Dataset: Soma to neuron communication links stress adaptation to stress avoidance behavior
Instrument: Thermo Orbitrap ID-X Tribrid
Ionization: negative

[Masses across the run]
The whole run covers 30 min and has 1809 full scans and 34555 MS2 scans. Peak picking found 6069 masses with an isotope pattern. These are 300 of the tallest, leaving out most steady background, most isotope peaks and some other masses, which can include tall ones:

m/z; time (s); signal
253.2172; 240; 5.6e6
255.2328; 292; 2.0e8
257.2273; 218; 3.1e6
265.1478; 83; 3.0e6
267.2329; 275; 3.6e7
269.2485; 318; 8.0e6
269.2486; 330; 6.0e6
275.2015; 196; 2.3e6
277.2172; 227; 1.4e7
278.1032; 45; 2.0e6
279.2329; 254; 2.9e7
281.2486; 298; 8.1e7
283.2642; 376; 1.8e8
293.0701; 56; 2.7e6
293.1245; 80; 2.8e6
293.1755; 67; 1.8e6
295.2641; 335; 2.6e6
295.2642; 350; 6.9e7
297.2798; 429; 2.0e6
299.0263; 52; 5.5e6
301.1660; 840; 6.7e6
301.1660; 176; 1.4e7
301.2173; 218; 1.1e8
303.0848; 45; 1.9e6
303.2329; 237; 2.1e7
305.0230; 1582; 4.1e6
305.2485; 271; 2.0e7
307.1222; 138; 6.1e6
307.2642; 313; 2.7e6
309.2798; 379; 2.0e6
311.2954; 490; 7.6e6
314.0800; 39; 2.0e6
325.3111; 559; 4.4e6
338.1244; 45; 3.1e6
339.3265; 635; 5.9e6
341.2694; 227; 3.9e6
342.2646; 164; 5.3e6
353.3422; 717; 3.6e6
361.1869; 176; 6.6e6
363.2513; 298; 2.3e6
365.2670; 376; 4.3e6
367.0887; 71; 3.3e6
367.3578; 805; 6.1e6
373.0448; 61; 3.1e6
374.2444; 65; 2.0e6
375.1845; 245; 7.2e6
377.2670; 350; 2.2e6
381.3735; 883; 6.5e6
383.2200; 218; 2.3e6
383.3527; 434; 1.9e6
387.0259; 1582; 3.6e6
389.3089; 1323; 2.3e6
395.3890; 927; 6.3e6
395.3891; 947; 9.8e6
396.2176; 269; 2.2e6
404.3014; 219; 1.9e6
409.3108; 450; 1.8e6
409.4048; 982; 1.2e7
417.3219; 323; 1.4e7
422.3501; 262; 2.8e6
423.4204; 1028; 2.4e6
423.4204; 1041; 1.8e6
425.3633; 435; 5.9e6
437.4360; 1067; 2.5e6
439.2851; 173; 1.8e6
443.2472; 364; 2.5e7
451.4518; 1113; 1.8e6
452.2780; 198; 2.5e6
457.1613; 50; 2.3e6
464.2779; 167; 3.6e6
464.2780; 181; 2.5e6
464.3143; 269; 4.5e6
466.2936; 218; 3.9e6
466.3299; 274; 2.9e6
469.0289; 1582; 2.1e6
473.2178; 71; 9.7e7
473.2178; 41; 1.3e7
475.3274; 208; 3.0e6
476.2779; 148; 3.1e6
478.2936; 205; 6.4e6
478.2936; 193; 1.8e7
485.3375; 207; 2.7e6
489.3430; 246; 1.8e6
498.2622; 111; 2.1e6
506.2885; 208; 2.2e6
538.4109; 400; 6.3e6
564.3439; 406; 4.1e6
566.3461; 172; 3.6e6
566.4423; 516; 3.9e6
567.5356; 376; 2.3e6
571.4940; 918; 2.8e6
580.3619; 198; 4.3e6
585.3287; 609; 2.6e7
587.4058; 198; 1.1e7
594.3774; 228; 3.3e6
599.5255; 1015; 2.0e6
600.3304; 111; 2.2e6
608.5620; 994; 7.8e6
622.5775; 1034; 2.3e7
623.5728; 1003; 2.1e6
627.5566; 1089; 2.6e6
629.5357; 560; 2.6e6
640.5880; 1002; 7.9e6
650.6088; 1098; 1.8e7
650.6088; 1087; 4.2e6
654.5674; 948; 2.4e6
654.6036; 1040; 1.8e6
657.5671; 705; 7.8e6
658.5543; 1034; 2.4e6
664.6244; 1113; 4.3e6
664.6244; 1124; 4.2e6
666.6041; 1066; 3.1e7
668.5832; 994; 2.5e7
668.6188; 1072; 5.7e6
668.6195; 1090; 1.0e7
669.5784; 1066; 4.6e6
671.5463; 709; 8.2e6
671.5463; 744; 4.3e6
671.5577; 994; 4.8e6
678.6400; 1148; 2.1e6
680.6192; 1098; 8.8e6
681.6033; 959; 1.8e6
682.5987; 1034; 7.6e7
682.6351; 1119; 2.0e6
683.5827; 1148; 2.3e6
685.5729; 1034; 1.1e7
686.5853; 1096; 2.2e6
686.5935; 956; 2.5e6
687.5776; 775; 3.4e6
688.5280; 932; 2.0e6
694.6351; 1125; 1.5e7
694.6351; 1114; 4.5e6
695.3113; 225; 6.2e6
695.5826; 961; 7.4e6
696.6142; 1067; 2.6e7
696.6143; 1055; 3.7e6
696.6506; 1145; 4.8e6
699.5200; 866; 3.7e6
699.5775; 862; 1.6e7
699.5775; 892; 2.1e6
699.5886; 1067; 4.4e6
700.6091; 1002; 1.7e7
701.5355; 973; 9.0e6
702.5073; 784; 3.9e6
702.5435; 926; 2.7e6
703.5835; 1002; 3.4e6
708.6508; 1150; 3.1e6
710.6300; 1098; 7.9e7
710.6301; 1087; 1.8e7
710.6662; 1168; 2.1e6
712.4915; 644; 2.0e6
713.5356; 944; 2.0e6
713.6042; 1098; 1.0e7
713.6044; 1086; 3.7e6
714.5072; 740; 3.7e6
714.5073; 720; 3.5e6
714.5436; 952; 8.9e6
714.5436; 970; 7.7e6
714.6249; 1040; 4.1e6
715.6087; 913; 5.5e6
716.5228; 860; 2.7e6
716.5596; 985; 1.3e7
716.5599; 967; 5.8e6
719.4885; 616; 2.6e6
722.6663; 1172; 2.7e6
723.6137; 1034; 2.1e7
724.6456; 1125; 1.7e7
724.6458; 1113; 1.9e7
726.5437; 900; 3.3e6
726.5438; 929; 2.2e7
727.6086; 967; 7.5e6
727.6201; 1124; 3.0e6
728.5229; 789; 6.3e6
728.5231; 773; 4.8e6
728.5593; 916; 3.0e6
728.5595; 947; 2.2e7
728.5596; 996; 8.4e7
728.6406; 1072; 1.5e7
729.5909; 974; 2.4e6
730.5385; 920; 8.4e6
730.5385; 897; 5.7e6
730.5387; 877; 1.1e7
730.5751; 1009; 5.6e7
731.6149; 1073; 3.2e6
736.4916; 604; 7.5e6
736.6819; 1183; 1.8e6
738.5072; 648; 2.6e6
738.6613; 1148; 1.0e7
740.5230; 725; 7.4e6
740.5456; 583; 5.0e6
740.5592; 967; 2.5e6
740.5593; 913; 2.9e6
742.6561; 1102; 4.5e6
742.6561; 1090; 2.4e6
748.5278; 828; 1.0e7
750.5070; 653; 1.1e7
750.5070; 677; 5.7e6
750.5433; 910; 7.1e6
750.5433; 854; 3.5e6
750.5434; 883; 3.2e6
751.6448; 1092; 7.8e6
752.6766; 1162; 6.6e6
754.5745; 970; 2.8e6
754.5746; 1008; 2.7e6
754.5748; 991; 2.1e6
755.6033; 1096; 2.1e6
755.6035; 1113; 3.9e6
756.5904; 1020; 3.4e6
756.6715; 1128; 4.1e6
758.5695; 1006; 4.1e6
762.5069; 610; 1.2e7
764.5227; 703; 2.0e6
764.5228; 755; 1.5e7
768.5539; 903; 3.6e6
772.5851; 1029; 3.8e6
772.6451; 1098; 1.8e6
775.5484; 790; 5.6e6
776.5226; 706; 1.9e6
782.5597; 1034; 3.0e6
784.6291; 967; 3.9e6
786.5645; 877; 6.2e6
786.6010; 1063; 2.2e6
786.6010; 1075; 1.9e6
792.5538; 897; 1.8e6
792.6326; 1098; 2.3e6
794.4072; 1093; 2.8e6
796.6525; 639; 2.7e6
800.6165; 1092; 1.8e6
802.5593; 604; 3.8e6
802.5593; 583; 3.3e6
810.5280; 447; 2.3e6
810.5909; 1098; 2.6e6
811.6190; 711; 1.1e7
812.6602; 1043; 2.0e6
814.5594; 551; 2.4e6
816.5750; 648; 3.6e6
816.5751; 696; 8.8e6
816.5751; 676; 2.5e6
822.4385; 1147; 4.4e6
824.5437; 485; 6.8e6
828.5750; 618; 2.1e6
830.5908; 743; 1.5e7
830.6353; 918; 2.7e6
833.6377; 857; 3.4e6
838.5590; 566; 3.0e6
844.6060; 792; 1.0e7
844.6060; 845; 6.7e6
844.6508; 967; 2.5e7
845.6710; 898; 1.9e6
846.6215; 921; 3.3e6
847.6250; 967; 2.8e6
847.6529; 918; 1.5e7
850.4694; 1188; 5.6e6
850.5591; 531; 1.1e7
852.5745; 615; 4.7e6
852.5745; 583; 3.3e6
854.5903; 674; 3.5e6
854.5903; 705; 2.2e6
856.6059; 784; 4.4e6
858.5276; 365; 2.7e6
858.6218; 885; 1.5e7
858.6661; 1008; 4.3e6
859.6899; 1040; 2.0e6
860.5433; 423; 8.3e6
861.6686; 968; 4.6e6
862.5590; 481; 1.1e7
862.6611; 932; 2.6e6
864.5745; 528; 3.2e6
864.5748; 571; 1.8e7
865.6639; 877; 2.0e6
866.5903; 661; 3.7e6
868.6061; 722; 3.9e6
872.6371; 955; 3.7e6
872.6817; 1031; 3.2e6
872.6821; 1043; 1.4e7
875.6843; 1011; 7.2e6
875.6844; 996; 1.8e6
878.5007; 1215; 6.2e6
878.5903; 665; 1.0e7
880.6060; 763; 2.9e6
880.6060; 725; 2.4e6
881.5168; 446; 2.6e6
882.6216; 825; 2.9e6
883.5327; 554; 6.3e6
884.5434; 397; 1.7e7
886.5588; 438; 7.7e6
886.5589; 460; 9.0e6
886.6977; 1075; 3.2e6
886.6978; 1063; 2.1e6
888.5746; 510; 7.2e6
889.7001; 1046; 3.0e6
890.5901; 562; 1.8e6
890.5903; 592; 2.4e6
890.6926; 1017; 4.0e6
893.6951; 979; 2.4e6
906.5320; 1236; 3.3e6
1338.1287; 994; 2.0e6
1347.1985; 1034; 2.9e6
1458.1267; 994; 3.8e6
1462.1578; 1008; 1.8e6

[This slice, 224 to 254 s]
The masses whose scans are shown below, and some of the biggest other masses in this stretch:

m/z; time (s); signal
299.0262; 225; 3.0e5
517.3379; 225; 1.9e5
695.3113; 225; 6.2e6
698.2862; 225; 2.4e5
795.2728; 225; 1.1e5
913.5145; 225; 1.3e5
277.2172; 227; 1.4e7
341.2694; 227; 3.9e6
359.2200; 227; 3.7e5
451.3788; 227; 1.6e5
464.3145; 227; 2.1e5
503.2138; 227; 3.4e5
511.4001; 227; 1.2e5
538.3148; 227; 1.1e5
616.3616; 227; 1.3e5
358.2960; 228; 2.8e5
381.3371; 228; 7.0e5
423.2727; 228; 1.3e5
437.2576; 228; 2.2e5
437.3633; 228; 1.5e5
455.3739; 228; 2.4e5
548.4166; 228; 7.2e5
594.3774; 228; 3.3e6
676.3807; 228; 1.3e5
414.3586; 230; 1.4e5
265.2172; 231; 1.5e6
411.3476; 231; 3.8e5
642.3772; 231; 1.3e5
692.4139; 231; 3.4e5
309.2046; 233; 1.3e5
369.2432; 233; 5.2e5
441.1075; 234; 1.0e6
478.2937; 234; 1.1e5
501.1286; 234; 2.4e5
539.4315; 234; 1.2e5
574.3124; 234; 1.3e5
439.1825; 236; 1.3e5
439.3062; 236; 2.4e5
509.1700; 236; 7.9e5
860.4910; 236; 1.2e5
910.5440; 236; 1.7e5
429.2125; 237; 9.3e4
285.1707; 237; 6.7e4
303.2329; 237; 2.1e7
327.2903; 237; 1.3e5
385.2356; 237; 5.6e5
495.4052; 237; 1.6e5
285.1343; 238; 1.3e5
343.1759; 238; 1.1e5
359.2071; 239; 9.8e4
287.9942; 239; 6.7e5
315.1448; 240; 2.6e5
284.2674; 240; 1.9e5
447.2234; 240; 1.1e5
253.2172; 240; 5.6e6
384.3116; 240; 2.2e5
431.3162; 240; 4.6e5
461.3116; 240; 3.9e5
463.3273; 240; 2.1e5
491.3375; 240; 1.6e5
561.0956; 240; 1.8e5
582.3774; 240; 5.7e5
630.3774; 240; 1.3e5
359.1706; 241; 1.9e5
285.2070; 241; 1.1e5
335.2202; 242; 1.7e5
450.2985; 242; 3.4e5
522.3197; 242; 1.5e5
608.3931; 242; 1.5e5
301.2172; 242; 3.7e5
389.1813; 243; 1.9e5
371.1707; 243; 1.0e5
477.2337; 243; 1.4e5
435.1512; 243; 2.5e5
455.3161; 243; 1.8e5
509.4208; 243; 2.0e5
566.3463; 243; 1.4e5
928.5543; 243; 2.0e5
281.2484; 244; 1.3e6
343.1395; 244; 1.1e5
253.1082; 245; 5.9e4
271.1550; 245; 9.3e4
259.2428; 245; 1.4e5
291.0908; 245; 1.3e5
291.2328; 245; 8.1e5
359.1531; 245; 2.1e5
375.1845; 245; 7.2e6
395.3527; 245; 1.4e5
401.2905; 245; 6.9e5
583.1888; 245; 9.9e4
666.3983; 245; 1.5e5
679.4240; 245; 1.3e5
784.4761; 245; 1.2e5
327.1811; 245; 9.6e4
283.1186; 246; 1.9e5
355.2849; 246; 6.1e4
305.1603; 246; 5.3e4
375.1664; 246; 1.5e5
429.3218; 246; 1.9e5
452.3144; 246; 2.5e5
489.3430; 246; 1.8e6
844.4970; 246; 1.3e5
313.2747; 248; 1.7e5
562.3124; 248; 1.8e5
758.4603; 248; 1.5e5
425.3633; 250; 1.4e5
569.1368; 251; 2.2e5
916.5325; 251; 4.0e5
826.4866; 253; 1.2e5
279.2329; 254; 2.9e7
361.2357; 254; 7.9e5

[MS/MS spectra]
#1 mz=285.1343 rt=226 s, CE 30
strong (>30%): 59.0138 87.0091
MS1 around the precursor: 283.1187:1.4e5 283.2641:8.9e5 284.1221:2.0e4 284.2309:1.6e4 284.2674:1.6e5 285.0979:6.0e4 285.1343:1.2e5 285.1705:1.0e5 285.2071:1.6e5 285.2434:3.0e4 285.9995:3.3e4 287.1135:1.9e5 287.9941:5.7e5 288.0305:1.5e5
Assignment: Composition C14H21O6-; not identified further. Confidence 0.98.
Peaks:
59.0138 = C2H3O2-
87.0091 = C3H3O3-

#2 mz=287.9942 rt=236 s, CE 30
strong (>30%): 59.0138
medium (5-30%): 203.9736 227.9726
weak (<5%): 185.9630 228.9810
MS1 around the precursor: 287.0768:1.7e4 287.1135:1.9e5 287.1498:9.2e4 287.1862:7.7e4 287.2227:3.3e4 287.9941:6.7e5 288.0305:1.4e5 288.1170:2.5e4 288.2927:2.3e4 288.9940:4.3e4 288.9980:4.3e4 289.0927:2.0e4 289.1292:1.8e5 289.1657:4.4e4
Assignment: Tentative formulas, best first: C8H8N3O5P2- 0.42; C6H11NO8PS- 0.12. Neutral losses: C2H4O2 to 227.9726.

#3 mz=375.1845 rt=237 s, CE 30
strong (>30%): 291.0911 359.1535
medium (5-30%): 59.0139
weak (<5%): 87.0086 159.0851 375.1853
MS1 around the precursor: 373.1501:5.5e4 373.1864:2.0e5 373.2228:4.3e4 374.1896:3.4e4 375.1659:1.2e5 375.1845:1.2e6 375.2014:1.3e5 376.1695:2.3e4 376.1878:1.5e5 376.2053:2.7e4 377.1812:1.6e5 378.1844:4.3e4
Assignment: Tentative formulas, best first: C18H31O6S- 0.38.

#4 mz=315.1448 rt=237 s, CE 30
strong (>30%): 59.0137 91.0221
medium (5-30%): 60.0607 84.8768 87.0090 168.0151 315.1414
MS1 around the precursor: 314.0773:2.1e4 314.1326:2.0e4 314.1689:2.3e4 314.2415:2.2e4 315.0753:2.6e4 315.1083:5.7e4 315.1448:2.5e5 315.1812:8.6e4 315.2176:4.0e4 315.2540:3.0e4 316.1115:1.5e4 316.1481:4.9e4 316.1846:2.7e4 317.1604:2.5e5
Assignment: Best ion formula, uncertain: C15H23O7-. A better scan would help confirm this. Confidence 0.77.
Peaks:
59.0137 = C2H3O2-
87.0090 = C3H3O3-
315.1414 = C15H23O7- (precursor)

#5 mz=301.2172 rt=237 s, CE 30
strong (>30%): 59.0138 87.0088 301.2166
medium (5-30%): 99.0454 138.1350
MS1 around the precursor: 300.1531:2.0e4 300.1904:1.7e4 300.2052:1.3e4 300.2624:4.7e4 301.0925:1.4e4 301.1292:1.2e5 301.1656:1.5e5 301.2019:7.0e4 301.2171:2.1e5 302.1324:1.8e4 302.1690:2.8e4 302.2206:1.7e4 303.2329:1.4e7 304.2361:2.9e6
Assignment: Likely formula C20H30O2 ([M-H]-, ion C20H29O2-). A better scan would help confirm this. Confidence 0.70. The spectrum may be mixed.
Peaks:
59.0138 = C2H3O2-
99.0454 = C5H7O2-
301.2166 = C20H29O2- (precursor)

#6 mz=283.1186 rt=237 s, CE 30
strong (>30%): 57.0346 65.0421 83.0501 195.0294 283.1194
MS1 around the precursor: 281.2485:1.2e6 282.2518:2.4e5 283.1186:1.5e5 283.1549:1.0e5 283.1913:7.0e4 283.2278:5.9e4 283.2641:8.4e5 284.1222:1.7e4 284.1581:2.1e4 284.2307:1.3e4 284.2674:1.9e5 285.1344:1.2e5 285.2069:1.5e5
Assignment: Best ion formula, uncertain: C14H19O6-. Confidence 0.65. The spectrum may be mixed.
Peaks:
57.0346 = C3H5O-
83.0501 = C5H7O-
195.0294 = C9H7O5-
283.1194 = C14H19O6- (precursor)

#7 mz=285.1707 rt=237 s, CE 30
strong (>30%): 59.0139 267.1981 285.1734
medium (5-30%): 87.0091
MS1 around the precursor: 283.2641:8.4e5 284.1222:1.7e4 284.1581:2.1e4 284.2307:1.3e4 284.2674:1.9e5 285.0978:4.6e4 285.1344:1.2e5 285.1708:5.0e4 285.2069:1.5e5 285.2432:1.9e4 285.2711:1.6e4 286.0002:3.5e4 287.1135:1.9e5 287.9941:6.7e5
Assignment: Best ion formula, uncertain: C15H25O5-. Confidence 0.62. The spectrum may be mixed.
Peaks:
59.0139 = C2H3O2-
87.0091 = C3H3O3-
285.1734 = C15H25O5- (precursor)

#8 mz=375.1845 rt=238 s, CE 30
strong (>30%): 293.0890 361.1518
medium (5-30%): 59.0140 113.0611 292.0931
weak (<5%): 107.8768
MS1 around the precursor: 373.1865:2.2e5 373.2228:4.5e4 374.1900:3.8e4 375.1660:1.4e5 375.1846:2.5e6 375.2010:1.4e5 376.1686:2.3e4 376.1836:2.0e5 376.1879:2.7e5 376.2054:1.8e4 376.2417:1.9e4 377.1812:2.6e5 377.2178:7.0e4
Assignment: Unassigned.

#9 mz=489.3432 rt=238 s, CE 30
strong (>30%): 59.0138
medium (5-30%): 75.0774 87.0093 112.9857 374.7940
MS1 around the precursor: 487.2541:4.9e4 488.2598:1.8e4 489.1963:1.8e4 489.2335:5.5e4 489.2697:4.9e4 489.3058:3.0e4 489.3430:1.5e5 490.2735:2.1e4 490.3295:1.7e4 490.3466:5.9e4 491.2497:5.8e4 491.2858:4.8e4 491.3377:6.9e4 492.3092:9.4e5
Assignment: Best ion formula, uncertain: C26H49O8-. A better scan would help confirm this. Confidence 0.78. The spectrum may be mixed.
Peaks:
59.0138 = C2H3O2-
87.0093 = C3H3O3-

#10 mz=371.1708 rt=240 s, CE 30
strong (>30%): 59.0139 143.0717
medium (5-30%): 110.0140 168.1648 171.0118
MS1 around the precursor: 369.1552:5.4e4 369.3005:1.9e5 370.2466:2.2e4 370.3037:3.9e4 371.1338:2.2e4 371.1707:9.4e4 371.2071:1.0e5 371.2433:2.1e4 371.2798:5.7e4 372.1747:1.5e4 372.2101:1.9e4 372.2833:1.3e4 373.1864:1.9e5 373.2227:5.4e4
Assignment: Best ion formula, uncertain: C18H27O8-. Confidence 0.85. The spectrum may be mixed.
Peaks:
59.0139 = C2H3O2-
143.0717 = C7H11O3-

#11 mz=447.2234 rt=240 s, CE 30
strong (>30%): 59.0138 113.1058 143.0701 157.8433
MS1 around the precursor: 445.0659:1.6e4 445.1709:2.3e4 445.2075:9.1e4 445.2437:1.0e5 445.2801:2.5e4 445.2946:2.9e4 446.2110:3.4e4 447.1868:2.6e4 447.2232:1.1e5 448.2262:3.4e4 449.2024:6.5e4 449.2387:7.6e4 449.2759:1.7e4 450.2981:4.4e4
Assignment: Composition C21H35O10-; not identified further. A better scan would help confirm this.

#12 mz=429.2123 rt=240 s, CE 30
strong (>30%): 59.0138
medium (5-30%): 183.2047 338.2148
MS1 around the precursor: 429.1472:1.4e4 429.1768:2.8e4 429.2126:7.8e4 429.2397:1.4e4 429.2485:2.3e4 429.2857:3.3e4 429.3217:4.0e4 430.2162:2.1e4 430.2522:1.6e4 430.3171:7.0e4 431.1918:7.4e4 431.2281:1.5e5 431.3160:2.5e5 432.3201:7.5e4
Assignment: Best ion formula, uncertain: C21H33O9-. A better scan would help confirm this. Confidence 0.83. The spectrum may be mixed.
Peaks:
59.0138 = C2H3O2-

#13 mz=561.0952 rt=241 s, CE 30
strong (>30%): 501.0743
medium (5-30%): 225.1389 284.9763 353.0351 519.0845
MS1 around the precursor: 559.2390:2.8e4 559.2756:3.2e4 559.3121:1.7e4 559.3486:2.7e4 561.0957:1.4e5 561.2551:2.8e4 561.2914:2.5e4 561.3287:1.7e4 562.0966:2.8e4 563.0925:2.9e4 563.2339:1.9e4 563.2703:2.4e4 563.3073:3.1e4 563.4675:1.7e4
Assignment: Neutral losses: C2H2O to 519.0845, C2H4O2 to 501.0743.

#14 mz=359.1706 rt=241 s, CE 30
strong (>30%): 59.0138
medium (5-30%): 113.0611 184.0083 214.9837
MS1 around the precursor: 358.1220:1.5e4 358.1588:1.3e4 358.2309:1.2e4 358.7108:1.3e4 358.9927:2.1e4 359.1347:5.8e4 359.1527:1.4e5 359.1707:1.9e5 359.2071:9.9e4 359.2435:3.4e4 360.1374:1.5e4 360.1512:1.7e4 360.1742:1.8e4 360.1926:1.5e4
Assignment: Best ion formula, uncertain: C17H27O8-. Confidence 0.80. The spectrum may be mixed.
Peaks:
59.0138 = C2H3O2-
113.0611 = C6H9O2-

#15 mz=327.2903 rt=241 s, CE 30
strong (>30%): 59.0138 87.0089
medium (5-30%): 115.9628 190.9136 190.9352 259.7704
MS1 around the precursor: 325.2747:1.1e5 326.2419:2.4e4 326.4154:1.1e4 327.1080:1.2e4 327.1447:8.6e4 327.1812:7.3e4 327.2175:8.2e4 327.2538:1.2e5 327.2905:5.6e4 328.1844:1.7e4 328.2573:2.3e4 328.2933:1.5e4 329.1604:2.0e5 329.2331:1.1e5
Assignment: Best ion formula, uncertain: C20H39O3-. A better scan would help confirm this. Confidence 0.71. The spectrum may be mixed.
Peaks:
59.0138 = C2H3O2-
87.0089 = C3H3O3-

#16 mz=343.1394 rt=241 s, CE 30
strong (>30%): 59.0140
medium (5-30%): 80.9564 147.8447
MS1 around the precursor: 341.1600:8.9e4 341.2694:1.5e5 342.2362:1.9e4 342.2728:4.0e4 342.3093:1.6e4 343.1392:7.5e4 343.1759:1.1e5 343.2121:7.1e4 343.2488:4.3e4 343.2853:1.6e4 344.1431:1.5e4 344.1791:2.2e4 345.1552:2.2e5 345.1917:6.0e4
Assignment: Best ion formula, uncertain: C16H23O8-. Confidence 0.82. The spectrum may be mixed.
Peaks:
59.0140 = C2H3O2-

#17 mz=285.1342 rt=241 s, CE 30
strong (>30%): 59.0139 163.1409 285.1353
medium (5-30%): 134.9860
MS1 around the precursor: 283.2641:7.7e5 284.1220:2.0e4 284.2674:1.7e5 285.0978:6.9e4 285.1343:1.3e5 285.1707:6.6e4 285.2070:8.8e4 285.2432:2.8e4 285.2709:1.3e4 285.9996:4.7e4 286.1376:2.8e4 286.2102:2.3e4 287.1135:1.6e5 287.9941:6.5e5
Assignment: Best ion formula, uncertain: C14H21O6-. Confidence 0.51. The spectrum may be mixed.
Peaks:
59.0139 = C2H3O2-
285.1353 = C14H21O6- (precursor)

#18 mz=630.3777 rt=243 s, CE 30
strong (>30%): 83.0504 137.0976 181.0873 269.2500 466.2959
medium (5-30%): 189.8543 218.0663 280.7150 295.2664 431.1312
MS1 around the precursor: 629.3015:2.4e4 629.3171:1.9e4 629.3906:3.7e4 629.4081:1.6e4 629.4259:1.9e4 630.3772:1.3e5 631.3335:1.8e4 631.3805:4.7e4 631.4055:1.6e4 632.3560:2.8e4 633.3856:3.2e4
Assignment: Not annotated.

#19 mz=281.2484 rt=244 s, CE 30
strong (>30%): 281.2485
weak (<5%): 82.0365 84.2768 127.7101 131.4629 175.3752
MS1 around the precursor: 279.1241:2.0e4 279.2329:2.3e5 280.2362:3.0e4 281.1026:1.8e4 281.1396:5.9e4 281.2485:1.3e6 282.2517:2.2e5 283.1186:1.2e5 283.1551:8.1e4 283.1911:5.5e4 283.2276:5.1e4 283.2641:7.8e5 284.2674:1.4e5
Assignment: Best ion formula, uncertain: C18H33O2-. A better scan would help confirm this.

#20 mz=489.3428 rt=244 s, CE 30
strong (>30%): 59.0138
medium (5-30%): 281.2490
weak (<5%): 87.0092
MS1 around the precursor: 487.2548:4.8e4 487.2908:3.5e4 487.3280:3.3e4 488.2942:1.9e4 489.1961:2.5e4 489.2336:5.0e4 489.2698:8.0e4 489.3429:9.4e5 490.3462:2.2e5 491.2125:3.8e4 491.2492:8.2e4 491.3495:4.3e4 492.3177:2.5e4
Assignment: Best ion formula, uncertain: C26H49O8-. A better scan would help confirm this. Confidence 0.77.
Peaks:
59.0138 = C2H3O2-
281.2490 = C18H33O2-

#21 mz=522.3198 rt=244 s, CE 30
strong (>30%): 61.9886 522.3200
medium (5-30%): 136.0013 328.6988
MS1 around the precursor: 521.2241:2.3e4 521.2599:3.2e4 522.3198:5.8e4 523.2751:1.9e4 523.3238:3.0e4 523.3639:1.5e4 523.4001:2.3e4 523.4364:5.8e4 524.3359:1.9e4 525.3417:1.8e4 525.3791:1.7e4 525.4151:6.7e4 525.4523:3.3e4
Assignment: Best ion formula, uncertain: C25H49NO8P-. A better scan would help confirm this.

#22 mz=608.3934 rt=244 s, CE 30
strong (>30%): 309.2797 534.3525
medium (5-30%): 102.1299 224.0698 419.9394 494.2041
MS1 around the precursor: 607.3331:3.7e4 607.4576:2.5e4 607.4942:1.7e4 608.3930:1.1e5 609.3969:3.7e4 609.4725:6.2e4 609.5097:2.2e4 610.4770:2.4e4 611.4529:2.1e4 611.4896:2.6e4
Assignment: Best ion formula, uncertain: C30H59NO9P-. A better scan would help confirm this. Confidence 0.72.
Peaks:
224.0698 = C7H15NO5P-
309.2797 = C20H37O2-

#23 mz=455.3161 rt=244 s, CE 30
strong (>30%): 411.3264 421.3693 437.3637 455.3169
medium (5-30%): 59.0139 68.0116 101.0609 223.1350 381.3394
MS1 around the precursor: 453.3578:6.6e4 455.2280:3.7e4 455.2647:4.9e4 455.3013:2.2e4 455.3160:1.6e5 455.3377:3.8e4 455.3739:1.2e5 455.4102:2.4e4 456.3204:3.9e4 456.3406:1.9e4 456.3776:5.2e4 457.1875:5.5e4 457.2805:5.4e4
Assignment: Neutral losses: CO2 to 411.3264. The spectrum may be mixed.

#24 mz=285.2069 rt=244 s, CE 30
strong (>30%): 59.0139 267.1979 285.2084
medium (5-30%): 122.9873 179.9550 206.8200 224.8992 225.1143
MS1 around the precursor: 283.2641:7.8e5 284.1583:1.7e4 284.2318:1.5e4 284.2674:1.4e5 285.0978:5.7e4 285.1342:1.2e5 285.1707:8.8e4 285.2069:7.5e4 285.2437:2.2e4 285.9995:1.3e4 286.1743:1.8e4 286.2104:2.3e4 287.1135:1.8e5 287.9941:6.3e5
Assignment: Best ion formula, uncertain: C16H29O4-. The spectrum may be mixed.

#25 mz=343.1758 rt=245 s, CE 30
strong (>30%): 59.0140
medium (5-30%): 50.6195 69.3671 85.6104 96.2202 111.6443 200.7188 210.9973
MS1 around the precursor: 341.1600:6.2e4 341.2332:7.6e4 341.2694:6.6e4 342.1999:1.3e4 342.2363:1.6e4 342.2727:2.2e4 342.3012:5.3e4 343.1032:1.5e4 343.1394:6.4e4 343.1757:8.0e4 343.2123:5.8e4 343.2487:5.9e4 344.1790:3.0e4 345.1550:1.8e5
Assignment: Composition C17H27O7-; not identified further. A better scan would help confirm this. Some main peaks are unassigned, so the spectrum may be mixed. The spectrum may be mixed.

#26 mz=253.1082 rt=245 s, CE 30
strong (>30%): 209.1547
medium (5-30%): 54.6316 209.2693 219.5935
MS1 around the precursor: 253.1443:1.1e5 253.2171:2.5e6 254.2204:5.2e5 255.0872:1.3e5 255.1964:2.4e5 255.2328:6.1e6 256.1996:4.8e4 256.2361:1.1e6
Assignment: Best ion formula, uncertain: C13H17O5-. Another ion of the same compound would help confirm this. The spectrum may be mixed.

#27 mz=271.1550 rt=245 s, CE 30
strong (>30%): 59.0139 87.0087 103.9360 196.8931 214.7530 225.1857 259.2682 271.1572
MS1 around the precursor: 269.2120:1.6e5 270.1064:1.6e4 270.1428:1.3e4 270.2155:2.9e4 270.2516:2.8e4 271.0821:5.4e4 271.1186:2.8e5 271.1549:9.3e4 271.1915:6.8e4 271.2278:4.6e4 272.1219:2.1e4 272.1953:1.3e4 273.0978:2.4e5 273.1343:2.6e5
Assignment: Composition C14H23O5-; not identified further. A better scan would help confirm this. The spectrum may be mixed.

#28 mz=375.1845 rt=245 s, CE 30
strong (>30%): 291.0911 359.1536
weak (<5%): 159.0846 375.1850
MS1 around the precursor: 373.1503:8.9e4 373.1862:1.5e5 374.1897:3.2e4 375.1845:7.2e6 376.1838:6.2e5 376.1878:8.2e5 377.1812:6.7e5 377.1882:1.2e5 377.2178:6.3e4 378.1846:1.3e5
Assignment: Tentative formulas, best first: C18H31O6S- 0.40.

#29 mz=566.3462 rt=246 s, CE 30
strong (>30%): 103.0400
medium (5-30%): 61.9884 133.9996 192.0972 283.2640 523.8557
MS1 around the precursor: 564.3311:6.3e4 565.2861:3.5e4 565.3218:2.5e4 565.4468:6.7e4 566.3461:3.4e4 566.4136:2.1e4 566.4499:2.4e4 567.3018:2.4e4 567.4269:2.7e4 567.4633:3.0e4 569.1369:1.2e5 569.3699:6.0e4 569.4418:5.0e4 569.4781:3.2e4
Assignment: Best ion formula, uncertain: C27H53NO9P-. Confidence 0.56. The spectrum may be mixed.
Peaks:
103.0400 = C4H7O3-
283.2640 = C18H35O2-

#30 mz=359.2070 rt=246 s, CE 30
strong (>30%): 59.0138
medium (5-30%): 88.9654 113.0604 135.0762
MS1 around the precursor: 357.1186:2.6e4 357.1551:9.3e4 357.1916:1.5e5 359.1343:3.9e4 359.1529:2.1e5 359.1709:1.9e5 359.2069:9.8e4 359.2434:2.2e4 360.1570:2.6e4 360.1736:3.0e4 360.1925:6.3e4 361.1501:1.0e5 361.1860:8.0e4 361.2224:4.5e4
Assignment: Best ion formula, uncertain: C18H31O7-. Confidence 0.89. The spectrum may be mixed.
Peaks:
59.0138 = C2H3O2-
113.0604 = C6H9O2-

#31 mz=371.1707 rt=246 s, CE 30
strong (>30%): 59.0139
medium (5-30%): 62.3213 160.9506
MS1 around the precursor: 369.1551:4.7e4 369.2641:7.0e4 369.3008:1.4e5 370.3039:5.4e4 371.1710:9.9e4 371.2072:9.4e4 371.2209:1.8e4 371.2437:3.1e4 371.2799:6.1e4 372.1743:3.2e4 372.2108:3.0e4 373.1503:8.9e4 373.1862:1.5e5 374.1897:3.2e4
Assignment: Composition C18H27O8-; not identified further. A better scan would help confirm this. Confidence 0.97. The spectrum may be mixed.
Peaks:
59.0139 = C2H3O2-

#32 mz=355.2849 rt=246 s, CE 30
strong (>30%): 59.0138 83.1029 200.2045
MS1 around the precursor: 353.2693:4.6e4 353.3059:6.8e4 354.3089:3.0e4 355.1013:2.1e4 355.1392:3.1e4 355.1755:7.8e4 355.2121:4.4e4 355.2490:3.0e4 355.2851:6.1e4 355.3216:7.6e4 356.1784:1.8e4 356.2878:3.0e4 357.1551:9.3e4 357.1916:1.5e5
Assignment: Composition C21H39O4-; not identified further. The spectrum may be mixed.

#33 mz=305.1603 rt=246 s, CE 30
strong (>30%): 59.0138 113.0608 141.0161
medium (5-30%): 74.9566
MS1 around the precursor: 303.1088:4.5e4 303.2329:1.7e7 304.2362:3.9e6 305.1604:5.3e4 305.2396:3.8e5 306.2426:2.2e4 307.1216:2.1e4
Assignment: Best ion formula, uncertain: C14H25O7-. A better scan would help confirm this. Confidence 0.88. The spectrum may be mixed.
Peaks:
59.0138 = C2H3O2-
113.0608 = C6H9O2-

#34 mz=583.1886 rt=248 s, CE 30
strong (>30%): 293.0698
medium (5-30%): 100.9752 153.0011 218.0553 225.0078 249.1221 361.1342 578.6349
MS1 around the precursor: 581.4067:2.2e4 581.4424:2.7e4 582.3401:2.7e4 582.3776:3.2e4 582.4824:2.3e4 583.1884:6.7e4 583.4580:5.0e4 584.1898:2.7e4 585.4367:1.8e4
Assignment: Tentative formulas, best first: C31H30F3N2O4S- 0.44. The spectrum may be mixed.

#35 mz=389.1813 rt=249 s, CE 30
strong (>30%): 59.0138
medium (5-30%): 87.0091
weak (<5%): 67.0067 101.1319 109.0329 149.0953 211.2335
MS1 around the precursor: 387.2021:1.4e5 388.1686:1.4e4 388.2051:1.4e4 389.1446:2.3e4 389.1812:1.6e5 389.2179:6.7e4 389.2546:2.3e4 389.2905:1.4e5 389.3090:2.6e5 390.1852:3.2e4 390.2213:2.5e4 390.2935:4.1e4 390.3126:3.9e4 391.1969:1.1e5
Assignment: Best ion formula, uncertain: C18H29O9-. Confidence 0.85. The spectrum may be mixed.
Peaks:
59.0138 = C2H3O2-
87.0091 = C3H3O3-

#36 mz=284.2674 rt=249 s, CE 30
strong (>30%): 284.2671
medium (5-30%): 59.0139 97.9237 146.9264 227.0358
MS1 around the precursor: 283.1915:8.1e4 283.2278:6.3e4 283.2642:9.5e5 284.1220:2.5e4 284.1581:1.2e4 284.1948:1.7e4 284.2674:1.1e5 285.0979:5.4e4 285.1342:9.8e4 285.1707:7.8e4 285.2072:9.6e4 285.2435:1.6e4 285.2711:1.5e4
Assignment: Composition C18H35O2-; not identified further. The selected precursor is its M+1 isotope peak.

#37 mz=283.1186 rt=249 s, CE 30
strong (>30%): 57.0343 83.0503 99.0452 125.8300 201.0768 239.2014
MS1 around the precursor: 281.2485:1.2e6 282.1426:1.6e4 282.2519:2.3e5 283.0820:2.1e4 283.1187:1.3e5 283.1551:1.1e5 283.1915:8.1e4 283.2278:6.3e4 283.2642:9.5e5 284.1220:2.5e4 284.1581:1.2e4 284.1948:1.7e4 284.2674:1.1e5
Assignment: Composition C14H19O6-; not identified further. A better scan would help confirm this. Confidence 0.94. The spectrum may be mixed.
Peaks:
57.0343 = C3H5O-
83.0503 = C5H7O-
99.0452 = C5H7O2-
201.0768 = C9H13O5-

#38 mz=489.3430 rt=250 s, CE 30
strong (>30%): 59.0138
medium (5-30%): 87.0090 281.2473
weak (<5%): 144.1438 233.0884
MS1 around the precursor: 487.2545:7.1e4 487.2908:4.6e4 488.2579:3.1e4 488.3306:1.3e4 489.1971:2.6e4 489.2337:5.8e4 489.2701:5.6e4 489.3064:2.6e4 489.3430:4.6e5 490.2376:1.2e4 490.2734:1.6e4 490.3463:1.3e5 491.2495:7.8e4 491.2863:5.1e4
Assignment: Best ion formula, uncertain: C26H49O8-. A better scan would help confirm this. Confidence 0.77.
Peaks:
59.0138 = C2H3O2-
87.0090 = C3H3O3-

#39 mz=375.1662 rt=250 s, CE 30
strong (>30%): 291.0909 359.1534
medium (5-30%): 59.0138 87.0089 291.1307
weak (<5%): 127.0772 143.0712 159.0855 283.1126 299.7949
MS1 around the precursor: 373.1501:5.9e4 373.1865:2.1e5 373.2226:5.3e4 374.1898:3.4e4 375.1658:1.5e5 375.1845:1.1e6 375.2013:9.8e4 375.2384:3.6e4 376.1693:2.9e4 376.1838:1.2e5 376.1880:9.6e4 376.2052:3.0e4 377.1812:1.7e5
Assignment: Best ion formula, uncertain: C17H27O9-. A better scan would help confirm this. Some main peaks are unassigned, so the spectrum may be mixed. The spectrum may be mixed.

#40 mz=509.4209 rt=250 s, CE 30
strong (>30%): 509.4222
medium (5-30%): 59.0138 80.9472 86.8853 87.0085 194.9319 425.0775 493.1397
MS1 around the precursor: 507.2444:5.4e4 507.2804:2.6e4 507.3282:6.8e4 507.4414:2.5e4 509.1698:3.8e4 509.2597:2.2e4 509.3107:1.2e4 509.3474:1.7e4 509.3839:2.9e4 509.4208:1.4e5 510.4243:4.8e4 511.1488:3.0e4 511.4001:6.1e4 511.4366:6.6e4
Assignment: Unassigned.

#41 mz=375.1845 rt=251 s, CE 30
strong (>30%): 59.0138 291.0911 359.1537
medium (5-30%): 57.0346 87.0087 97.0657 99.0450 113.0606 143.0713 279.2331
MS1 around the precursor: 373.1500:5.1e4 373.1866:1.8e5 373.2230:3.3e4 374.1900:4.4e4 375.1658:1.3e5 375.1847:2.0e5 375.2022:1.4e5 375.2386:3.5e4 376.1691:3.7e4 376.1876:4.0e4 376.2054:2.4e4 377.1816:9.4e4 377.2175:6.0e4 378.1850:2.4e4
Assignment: Tentative formulas, best first: C18H31O6S- 0.49. The spectrum may be mixed.

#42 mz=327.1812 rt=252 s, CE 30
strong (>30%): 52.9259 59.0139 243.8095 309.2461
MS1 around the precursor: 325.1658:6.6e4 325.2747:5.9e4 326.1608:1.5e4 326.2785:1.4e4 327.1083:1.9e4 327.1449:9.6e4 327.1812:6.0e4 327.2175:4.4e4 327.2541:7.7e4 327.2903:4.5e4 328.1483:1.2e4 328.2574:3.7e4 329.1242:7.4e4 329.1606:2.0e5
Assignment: Best ion formula, uncertain: C17H27O6-. The spectrum may be mixed.

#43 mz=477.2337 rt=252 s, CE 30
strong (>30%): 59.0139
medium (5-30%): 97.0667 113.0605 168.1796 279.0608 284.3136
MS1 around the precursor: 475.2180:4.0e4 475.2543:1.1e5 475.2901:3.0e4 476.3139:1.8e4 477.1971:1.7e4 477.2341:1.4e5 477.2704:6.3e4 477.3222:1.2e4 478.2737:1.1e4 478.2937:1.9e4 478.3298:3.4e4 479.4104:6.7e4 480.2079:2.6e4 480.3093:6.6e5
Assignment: Best ion formula, uncertain: C22H37O11-. A better scan would help confirm this. Confidence 0.84.
Peaks:
59.0139 = C2H3O2-
97.0667 = C6H9O-
113.0605 = C6H9O2-

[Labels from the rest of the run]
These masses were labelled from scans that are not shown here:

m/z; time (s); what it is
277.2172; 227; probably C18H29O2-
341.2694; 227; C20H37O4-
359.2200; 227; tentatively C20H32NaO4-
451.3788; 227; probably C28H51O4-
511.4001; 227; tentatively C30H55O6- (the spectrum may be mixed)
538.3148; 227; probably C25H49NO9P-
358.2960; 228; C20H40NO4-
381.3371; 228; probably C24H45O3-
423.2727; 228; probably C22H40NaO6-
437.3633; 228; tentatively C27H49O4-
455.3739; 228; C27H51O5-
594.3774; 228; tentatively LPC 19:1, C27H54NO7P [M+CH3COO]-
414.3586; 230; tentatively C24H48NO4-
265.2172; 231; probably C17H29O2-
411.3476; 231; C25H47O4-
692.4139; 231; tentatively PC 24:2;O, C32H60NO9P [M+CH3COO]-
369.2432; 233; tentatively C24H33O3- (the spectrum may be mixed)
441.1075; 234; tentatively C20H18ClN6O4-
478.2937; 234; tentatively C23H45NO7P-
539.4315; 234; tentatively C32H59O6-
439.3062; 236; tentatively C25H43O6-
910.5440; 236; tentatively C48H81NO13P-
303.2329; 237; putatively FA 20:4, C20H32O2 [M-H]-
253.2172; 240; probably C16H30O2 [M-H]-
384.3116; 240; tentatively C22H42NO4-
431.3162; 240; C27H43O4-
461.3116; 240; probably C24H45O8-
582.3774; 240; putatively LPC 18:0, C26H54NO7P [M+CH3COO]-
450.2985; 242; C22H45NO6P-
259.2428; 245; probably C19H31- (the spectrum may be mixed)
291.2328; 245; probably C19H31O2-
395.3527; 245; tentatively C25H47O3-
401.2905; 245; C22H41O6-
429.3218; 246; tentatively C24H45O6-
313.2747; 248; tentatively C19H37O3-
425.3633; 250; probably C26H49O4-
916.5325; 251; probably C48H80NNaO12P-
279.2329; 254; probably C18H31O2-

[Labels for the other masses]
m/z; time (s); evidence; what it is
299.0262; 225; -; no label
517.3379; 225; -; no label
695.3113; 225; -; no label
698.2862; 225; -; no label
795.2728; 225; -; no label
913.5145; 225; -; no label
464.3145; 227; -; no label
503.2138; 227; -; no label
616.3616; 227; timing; probably [M-H+CH3COONa]- of the molecule that gives 594.3774 (tentatively LPC 19:1)
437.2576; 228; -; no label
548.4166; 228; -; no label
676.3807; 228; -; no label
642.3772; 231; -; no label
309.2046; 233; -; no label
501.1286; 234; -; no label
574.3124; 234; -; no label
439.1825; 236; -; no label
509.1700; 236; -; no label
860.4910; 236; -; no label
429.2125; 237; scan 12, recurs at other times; tentatively C21H33O9- (the spectrum may be mixed) (perhaps background, or a peak's tail)
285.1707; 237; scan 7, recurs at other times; tentatively C15H25O5- (the spectrum may be mixed) (perhaps background, or a peak's tail)
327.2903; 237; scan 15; tentatively C20H39O3- (the spectrum may be mixed)
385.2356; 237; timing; probably [M-H+CH3COONa]- of the molecule that gives 303.2329 (putatively FA 20:4)
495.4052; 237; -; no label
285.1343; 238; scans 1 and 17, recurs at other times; C14H21O6- (perhaps background, or a peak's tail)
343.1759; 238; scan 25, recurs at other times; probably C17H27O7- (the spectrum may be mixed) (perhaps background, or a peak's tail)
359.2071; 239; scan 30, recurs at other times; tentatively C18H31O7- (the spectrum may be mixed) (perhaps background, or a peak's tail)
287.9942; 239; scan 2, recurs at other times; no label (perhaps background, or a peak's tail)
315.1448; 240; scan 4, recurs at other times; tentatively C15H23O7- (perhaps background, or a peak's tail)
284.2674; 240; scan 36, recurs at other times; perhaps an isotope peak of C18H35O2- (perhaps background, or a peak's tail)
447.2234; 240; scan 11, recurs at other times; probably C21H35O10- (perhaps background, or a peak's tail)
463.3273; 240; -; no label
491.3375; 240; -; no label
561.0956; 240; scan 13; no label
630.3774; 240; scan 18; no label
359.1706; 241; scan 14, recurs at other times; tentatively C17H27O8- (the spectrum may be mixed) (perhaps background, or a peak's tail)
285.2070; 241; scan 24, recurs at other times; tentatively C16H29O4- (the spectrum may be mixed) (perhaps background, or a peak's tail)
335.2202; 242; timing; probably [M-H+CH3COONa]- of the molecule that gives 253.2172 (C16H30O2)
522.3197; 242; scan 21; tentatively C25H49NO8P-
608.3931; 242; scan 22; tentatively C30H59NO9P-
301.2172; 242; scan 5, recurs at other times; probably C20H30O2 [M-H]- (the spectrum may be mixed) (perhaps background, or a peak's tail)
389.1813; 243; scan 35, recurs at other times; tentatively C18H29O9- (the spectrum may be mixed) (perhaps background, or a peak's tail)
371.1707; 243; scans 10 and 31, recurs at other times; tentatively C18H27O8- (the spectrum may be mixed) (perhaps background, or a peak's tail)
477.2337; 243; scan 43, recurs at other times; tentatively C22H37O11- (perhaps background, or a peak's tail)
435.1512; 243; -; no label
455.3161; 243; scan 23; no label
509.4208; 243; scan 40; no label
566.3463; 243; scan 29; tentatively C27H53NO9P- (the spectrum may be mixed)
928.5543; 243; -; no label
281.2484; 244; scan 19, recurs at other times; tentatively C18H33O2- (perhaps background, or a peak's tail)
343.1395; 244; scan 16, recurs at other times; tentatively C16H23O8- (the spectrum may be mixed) (perhaps background, or a peak's tail)
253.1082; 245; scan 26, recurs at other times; tentatively C13H17O5- (the spectrum may be mixed) (perhaps background, or a peak's tail)
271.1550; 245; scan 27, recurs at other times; probably C14H23O5- (the spectrum may be mixed) (perhaps background, or a peak's tail)
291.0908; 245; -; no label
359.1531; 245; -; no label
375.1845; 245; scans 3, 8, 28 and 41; no label
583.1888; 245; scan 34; no label
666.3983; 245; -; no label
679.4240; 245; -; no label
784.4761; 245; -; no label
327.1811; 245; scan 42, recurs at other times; tentatively C17H27O6- (the spectrum may be mixed) (perhaps background, or a peak's tail)
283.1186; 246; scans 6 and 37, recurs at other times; tentatively C14H19O6- (the spectrum may be mixed) (perhaps background, or a peak's tail)
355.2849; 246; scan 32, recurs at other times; probably C21H39O4- (the spectrum may be mixed) (perhaps background, or a peak's tail)
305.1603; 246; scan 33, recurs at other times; tentatively C14H25O7- (the spectrum may be mixed) (perhaps background, or a peak's tail)
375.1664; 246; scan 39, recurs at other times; tentatively C17H27O9- (the spectrum may be mixed) (perhaps background, or a peak's tail)
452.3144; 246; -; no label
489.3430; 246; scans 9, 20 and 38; tentatively C26H49O8- (the spectrum may be mixed)
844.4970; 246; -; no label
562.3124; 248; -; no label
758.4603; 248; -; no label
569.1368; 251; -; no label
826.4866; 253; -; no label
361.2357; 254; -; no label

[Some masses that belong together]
- At 228 s, 2 masses probably come from one molecule, tentatively LPC 19:1 (C27H54NO7P): 594.3774 [M+CH3COO]- and 616.3616 [M-H+CH3COONa]-.
- At 237 s, 2 masses probably come from one molecule, putatively FA 20:4 (C20H32O2): 303.2329 [M-H]- and 385.2356 [M-H+CH3COONa]-.
- At 240 s, 2 masses probably come from one molecule, C16H30O2: 253.2172 [M-H]- and 335.2202 [M-H+CH3COONa]-.